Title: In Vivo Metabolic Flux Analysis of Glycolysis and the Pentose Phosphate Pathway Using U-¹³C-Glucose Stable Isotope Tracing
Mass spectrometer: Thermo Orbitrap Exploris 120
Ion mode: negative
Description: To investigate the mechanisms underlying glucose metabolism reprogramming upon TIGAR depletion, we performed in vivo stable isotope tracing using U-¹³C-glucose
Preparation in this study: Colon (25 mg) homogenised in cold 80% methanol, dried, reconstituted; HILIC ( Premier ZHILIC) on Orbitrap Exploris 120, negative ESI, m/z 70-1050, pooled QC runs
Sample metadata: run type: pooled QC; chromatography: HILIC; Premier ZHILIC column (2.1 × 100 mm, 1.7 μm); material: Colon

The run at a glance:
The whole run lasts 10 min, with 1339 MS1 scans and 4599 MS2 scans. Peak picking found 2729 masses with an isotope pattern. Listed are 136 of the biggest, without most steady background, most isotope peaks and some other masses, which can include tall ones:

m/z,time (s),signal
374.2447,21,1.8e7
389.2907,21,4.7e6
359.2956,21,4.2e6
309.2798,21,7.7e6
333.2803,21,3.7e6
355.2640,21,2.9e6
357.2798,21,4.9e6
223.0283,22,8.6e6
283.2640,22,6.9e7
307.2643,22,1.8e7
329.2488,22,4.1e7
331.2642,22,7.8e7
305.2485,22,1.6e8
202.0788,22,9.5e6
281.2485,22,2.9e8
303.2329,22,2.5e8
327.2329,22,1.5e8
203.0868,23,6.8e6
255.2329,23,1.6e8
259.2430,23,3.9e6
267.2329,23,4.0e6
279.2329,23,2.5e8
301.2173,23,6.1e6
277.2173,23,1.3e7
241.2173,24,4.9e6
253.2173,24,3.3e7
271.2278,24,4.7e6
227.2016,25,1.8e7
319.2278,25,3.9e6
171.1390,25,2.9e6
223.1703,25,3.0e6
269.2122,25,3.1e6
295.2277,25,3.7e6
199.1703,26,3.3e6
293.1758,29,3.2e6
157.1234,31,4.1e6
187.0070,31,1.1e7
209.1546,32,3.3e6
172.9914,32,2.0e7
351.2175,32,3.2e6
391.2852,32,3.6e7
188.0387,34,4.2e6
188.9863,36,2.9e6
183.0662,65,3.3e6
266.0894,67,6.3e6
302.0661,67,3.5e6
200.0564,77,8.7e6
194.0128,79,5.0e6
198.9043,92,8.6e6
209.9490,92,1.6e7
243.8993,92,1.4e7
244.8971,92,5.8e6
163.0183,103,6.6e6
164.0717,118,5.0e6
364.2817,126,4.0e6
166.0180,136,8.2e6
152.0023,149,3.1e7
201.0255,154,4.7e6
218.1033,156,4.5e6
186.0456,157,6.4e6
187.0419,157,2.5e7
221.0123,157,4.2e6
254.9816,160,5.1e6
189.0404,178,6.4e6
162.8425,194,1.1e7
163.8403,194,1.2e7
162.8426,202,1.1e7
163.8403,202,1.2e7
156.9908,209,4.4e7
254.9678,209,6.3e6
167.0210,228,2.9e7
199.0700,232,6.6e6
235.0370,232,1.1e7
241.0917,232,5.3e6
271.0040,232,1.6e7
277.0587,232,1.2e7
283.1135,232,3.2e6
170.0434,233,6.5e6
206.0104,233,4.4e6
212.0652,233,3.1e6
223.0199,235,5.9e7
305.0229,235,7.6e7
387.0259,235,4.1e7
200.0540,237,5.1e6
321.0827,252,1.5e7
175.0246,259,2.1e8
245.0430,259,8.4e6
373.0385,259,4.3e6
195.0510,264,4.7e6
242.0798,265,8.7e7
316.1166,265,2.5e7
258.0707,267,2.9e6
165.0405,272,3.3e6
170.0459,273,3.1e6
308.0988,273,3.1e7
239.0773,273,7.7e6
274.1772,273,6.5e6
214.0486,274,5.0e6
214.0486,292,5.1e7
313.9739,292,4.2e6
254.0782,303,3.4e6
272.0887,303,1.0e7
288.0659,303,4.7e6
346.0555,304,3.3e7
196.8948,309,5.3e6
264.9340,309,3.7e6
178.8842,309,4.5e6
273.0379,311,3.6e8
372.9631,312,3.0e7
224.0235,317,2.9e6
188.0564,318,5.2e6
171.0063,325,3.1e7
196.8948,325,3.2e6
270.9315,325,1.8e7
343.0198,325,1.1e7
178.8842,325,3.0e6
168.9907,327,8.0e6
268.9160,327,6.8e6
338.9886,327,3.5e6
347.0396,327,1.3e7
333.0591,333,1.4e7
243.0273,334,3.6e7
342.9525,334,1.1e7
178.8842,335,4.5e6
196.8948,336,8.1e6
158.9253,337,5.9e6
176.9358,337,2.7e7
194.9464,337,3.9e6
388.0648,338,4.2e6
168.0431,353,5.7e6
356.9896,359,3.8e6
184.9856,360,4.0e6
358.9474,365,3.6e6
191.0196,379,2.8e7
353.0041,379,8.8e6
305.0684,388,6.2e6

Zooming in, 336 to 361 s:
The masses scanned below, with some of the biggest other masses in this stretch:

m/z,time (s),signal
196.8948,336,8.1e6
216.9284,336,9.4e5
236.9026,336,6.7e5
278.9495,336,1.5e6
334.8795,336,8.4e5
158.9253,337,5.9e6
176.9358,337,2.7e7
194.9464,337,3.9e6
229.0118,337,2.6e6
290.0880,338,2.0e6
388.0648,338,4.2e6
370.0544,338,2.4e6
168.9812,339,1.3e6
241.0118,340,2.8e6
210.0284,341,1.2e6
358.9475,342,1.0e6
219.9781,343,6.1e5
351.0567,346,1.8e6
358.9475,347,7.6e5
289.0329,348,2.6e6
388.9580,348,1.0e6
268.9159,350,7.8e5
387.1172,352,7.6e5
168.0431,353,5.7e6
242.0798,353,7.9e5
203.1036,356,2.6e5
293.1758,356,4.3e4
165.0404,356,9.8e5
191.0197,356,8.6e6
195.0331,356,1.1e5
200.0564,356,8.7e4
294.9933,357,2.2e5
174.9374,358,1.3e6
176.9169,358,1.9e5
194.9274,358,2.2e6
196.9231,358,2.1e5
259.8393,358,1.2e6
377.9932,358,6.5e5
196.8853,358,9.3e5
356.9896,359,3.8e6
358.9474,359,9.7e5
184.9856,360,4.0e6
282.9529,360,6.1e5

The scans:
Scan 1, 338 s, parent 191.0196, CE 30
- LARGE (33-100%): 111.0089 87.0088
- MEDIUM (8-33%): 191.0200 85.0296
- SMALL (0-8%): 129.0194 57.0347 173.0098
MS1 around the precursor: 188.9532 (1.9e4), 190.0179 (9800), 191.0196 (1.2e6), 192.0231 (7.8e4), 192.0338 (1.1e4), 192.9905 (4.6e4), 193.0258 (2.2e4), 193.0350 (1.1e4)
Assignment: C6H8O7, seen as [M-H]-. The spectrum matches Citric acid, C(=O)(O)CC(O)(CC(=O)O)C(=O)O (MSI level 2).
Fragment ions: 57.0347 C3H5O-; 85.0296 C4H5O2-; 87.0088 C3H3O3-; 111.0089 C5H3O3- (loss of CH4O4); 129.0194 C5H5O4- (loss of CH2O3); 173.0098 C6H5O6- (loss of H2O); 191.0200 C6H7O7- (precursor)

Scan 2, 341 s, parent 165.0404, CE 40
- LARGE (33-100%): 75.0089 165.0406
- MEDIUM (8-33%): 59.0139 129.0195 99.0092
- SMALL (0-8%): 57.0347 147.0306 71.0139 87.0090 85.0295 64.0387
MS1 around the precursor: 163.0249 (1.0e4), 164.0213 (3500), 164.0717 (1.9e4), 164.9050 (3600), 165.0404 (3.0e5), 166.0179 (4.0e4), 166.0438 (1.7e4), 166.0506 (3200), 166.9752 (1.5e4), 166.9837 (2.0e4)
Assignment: [M-H]- of C5H10O6, probably Xylonic acid, O=C(O)C(O)C(O)C(O)CO.
Ranked candidates for C5H10O6 [M-H]-: 77% Xylonic acid, O=C(O)C(O)C(O)C(O)CO; 23% none of these
Fragment ions: 57.0347 C3H5O-; 59.0139 C2H3O2- acetate or sugar cross-ring ion; 71.0139 C3H3O2- (loss of C2H6O4); 75.0089 C2H3O3- (loss of C3H6O3); 99.0092 C4H3O3-; 129.0195 C5H5O4- (loss of 2 H2O); 147.0306 C5H7O5- (loss of H2O); 165.0406 C5H9O6- (precursor)

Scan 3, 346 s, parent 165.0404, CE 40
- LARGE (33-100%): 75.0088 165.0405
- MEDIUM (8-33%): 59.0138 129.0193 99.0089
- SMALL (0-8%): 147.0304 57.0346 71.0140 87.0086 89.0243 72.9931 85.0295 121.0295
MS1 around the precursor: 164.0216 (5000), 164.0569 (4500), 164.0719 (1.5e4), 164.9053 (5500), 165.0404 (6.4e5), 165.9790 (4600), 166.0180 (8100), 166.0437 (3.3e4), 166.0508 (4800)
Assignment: [M-H]- of C5H10O6, probably Xylonic acid, O=C(O)C(O)C(O)C(O)CO. Class: Organooxygen compounds.
Ranked candidates for C5H10O6 [M-H]-: 78% Xylonic acid, O=C(O)C(O)C(O)C(O)CO; 22% none of these
Fragment ions: 57.0346 C3H5O-; 59.0138 C2H3O2- acetate or sugar cross-ring ion; 71.0140 C3H3O2- (loss of C2H6O4); 75.0088 C2H3O3- (loss of C3H6O3); 87.0086 C3H3O3- (loss of C2H6O3); 99.0089 C4H3O3-; 129.0193 C5H5O4- (loss of 2 H2O); 147.0304 C5H7O5- (loss of H2O); 165.0405 C5H9O6- (precursor)

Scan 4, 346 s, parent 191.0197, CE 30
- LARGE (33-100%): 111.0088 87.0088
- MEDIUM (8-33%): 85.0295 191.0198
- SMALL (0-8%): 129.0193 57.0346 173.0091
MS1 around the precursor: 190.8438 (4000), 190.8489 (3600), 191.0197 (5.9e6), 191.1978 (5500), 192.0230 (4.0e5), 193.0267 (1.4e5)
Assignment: C6H8O7, seen as [M-H]-. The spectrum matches Citric acid, OC(=O)CC(O)(CC(=O)O)C(=O)O (MSI level 2).
Fragment ions: 57.0346 C3H5O-; 85.0295 C4H5O2-; 87.0088 C3H3O3-; 111.0088 C5H3O3- (loss of CH4O4); 129.0193 C5H5O4- (loss of CH2O3); 173.0091 C6H5O6- (loss of H2O); 191.0198 C6H7O7- (precursor)

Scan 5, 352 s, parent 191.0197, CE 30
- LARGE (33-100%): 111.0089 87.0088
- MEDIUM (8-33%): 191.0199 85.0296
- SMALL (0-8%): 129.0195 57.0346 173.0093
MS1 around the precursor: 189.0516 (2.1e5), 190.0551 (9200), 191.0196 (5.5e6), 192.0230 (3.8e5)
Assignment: Citric acid, C6H8O7, [M-H]-, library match (level 2). SMILES O=C(O)CC(O)(CC(=O)O)C(=O)O No standard was run, so an isomer is possible.
Fragment ions: 57.0346 C3H5O-; 85.0296 C4H5O2-; 87.0088 C3H3O3-; 111.0089 C5H3O3- (loss of CH4O4); 129.0195 C5H5O4- (loss of CH2O3); 173.0093 C6H5O6- (loss of H2O); 191.0199 C6H7O7- (precursor)

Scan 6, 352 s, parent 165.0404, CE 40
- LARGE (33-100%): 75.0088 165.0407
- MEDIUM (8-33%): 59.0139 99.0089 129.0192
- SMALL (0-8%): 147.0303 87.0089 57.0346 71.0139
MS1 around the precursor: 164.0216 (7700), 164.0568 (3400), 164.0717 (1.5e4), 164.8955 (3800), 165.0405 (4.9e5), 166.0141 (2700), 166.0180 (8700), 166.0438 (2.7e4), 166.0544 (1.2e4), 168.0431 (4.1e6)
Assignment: [M-H]- of C5H10O6, probably Xylonic acid, O=C(O)C(O)C(O)C(O)CO. Class: Organooxygen compounds.
Ranked candidates for C5H10O6 [M-H]-: 78% Xylonic acid, O=C(O)C(O)C(O)C(O)CO; 22% none of these
Fragment ions: 57.0346 C3H5O-; 59.0139 C2H3O2- acetate or sugar cross-ring ion; 75.0088 C2H3O3- (loss of C3H6O3); 87.0089 C3H3O3- (loss of C2H6O3); 99.0089 C4H3O3-; 129.0192 C5H5O4- (loss of 2 H2O); 147.0303 C5H7O5- (loss of H2O); 165.0407 C5H9O6- (precursor)

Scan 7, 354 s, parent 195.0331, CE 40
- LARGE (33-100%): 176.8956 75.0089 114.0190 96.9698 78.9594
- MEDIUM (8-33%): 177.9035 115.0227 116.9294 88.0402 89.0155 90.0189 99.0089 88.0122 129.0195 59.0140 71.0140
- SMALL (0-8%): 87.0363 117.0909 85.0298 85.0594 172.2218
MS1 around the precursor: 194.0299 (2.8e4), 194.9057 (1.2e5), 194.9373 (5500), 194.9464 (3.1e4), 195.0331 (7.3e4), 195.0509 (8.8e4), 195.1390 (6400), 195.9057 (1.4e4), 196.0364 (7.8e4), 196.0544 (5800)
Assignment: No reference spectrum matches. No formula scored well. Low-mass fragments fit 85.0298 C4H5O2-, 75.0089 C2H3O3-, 71.0140 C3H3O2-, 59.0140 C2H3O2-. The spectrum may be mixed.

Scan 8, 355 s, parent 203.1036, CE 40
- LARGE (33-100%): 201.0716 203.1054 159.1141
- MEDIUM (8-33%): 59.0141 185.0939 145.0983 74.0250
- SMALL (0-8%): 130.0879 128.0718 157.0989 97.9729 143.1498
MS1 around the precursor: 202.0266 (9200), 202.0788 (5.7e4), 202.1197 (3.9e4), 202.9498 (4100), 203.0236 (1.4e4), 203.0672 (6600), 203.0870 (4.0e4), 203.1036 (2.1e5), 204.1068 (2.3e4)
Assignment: Ion formula C8H15N2O4-; adduct and structure open. Class: Carboxylic acids and derivatives.
Fragment ions: 59.0141 C2H3O2-; 74.0250 C2H4NO2-; 128.0718 C6H10NO2- (loss of C2H5NO2); 130.0879 C6H12NO2- (loss of C2H3NO2); 145.0983 C6H13N2O2- (loss of C2H2O2); 157.0989 C7H13N2O2- (loss of CH2O2); 159.1141 C7H15N2O2- (loss of CO2); 185.0939 C8H13N2O3- (loss of H2O); 203.1054 C8H15N2O4- (precursor)

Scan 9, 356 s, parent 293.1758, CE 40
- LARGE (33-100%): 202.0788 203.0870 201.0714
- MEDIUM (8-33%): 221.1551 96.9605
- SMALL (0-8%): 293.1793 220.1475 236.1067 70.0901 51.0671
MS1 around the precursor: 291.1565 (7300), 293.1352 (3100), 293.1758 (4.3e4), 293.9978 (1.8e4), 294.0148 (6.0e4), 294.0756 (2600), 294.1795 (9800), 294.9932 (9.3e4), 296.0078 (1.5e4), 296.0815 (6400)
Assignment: Ion formula probably C17H25O4-. Some main peaks are unassigned, so the spectrum may be mixed.

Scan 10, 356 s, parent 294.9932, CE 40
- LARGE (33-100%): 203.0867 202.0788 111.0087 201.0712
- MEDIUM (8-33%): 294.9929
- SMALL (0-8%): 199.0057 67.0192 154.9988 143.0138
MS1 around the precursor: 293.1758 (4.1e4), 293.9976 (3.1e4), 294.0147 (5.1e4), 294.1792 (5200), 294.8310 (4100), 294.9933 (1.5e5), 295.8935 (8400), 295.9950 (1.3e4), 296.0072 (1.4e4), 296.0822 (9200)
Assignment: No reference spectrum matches. No formula scored well. Low-mass fragments fit 111.0087 C5H3O3-, 67.0192 C4H3O-.

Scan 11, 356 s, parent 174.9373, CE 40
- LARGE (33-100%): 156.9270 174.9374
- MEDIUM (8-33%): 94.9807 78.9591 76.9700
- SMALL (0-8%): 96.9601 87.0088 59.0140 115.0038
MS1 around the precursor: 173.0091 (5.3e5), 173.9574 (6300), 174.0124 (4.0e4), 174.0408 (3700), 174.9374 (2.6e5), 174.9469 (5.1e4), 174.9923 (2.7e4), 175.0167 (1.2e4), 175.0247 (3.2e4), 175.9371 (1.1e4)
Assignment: Likely inorganic or metal-containing ion.

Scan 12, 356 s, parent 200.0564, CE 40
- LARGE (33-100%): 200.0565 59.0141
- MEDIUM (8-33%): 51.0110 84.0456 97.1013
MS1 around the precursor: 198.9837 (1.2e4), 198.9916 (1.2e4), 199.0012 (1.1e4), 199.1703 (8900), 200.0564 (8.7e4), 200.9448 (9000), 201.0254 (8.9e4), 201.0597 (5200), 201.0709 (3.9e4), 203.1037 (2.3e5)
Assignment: Ion formula C8H10NO5-; adduct and structure open.
Fragment ions: 51.0110 C3HN-•; 59.0141 C2H3O2-; 84.0456 C4H6NO-; 200.0565 C8H10NO5- (precursor)

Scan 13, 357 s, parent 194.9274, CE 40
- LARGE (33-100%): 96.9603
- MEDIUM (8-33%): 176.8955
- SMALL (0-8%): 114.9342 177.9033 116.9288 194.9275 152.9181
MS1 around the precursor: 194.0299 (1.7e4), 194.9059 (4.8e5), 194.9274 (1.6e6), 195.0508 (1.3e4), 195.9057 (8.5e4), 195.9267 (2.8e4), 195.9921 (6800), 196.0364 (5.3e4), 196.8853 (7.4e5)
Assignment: Likely inorganic or metal-containing ion.

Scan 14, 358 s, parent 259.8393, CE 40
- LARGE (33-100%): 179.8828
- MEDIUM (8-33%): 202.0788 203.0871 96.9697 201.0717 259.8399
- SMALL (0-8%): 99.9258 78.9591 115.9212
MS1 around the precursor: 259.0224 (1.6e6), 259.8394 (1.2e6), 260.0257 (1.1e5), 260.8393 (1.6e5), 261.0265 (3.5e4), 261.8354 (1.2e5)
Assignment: Likely inorganic or metal-containing ion.

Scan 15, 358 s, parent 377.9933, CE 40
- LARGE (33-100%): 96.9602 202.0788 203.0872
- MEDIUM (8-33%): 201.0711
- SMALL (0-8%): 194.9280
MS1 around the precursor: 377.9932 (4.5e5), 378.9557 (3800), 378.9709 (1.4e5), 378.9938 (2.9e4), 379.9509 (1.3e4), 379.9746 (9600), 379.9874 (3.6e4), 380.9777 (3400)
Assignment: Likely copper adduct ion: CuC14H16O6Cl-.

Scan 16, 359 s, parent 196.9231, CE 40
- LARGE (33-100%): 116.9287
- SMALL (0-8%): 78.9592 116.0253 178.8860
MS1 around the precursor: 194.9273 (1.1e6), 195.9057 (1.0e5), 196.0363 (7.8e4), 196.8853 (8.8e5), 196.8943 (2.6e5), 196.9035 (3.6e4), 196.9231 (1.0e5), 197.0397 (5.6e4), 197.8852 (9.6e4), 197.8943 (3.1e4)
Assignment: Likely inorganic or metal-containing ion. The spectrum may be mixed.

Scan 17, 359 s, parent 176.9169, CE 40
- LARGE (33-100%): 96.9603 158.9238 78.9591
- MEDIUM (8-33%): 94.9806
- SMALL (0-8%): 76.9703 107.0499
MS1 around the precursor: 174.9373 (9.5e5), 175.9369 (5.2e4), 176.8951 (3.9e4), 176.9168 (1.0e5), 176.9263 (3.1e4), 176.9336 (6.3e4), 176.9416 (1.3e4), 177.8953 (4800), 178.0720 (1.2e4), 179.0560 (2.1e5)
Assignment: Likely inorganic or metal-containing ion. The spectrum may be mixed.

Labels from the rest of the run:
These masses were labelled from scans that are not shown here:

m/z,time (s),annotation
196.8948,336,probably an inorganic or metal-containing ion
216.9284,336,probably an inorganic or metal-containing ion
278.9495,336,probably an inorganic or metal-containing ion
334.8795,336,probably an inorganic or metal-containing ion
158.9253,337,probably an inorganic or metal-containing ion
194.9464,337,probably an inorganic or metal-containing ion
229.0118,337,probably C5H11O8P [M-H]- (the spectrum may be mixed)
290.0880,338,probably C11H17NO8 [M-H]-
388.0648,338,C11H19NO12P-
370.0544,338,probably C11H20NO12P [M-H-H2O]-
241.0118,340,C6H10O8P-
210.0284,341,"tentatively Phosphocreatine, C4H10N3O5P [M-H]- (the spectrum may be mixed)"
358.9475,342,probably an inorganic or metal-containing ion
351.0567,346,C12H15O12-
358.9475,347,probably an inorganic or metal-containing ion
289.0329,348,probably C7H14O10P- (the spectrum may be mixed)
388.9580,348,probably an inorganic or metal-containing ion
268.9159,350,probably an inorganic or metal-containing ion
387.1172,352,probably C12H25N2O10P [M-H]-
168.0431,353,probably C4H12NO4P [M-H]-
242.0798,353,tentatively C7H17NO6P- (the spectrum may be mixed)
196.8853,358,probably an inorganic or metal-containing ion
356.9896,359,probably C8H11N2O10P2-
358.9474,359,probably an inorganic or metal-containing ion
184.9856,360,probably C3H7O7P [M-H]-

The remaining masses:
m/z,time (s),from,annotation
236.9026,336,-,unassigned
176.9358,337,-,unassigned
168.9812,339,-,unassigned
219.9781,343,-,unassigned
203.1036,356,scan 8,C8H15N2O4-
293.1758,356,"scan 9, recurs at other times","tentatively C17H25O4- (the spectrum may be mixed) (perhaps background, or a peak's tail)"
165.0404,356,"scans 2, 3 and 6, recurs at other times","likely Xylonic acid, C5H10O6 [M-H]- (perhaps background, or a peak's tail)"
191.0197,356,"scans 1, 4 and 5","putatively Citric acid, C6H8O7 [M-H]-"
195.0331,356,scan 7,unassigned
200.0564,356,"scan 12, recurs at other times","C8H10NO5- (perhaps background, or a peak's tail)"
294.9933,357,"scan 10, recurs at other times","unassigned (perhaps background, or a peak's tail)"
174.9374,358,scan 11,probably an inorganic or metal-containing ion
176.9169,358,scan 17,probably an inorganic or metal-containing ion
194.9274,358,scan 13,probably an inorganic or metal-containing ion
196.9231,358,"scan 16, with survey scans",probably an isotope peak of 194.9274
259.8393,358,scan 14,probably an inorganic or metal-containing ion
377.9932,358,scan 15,probably a copper adduct ion
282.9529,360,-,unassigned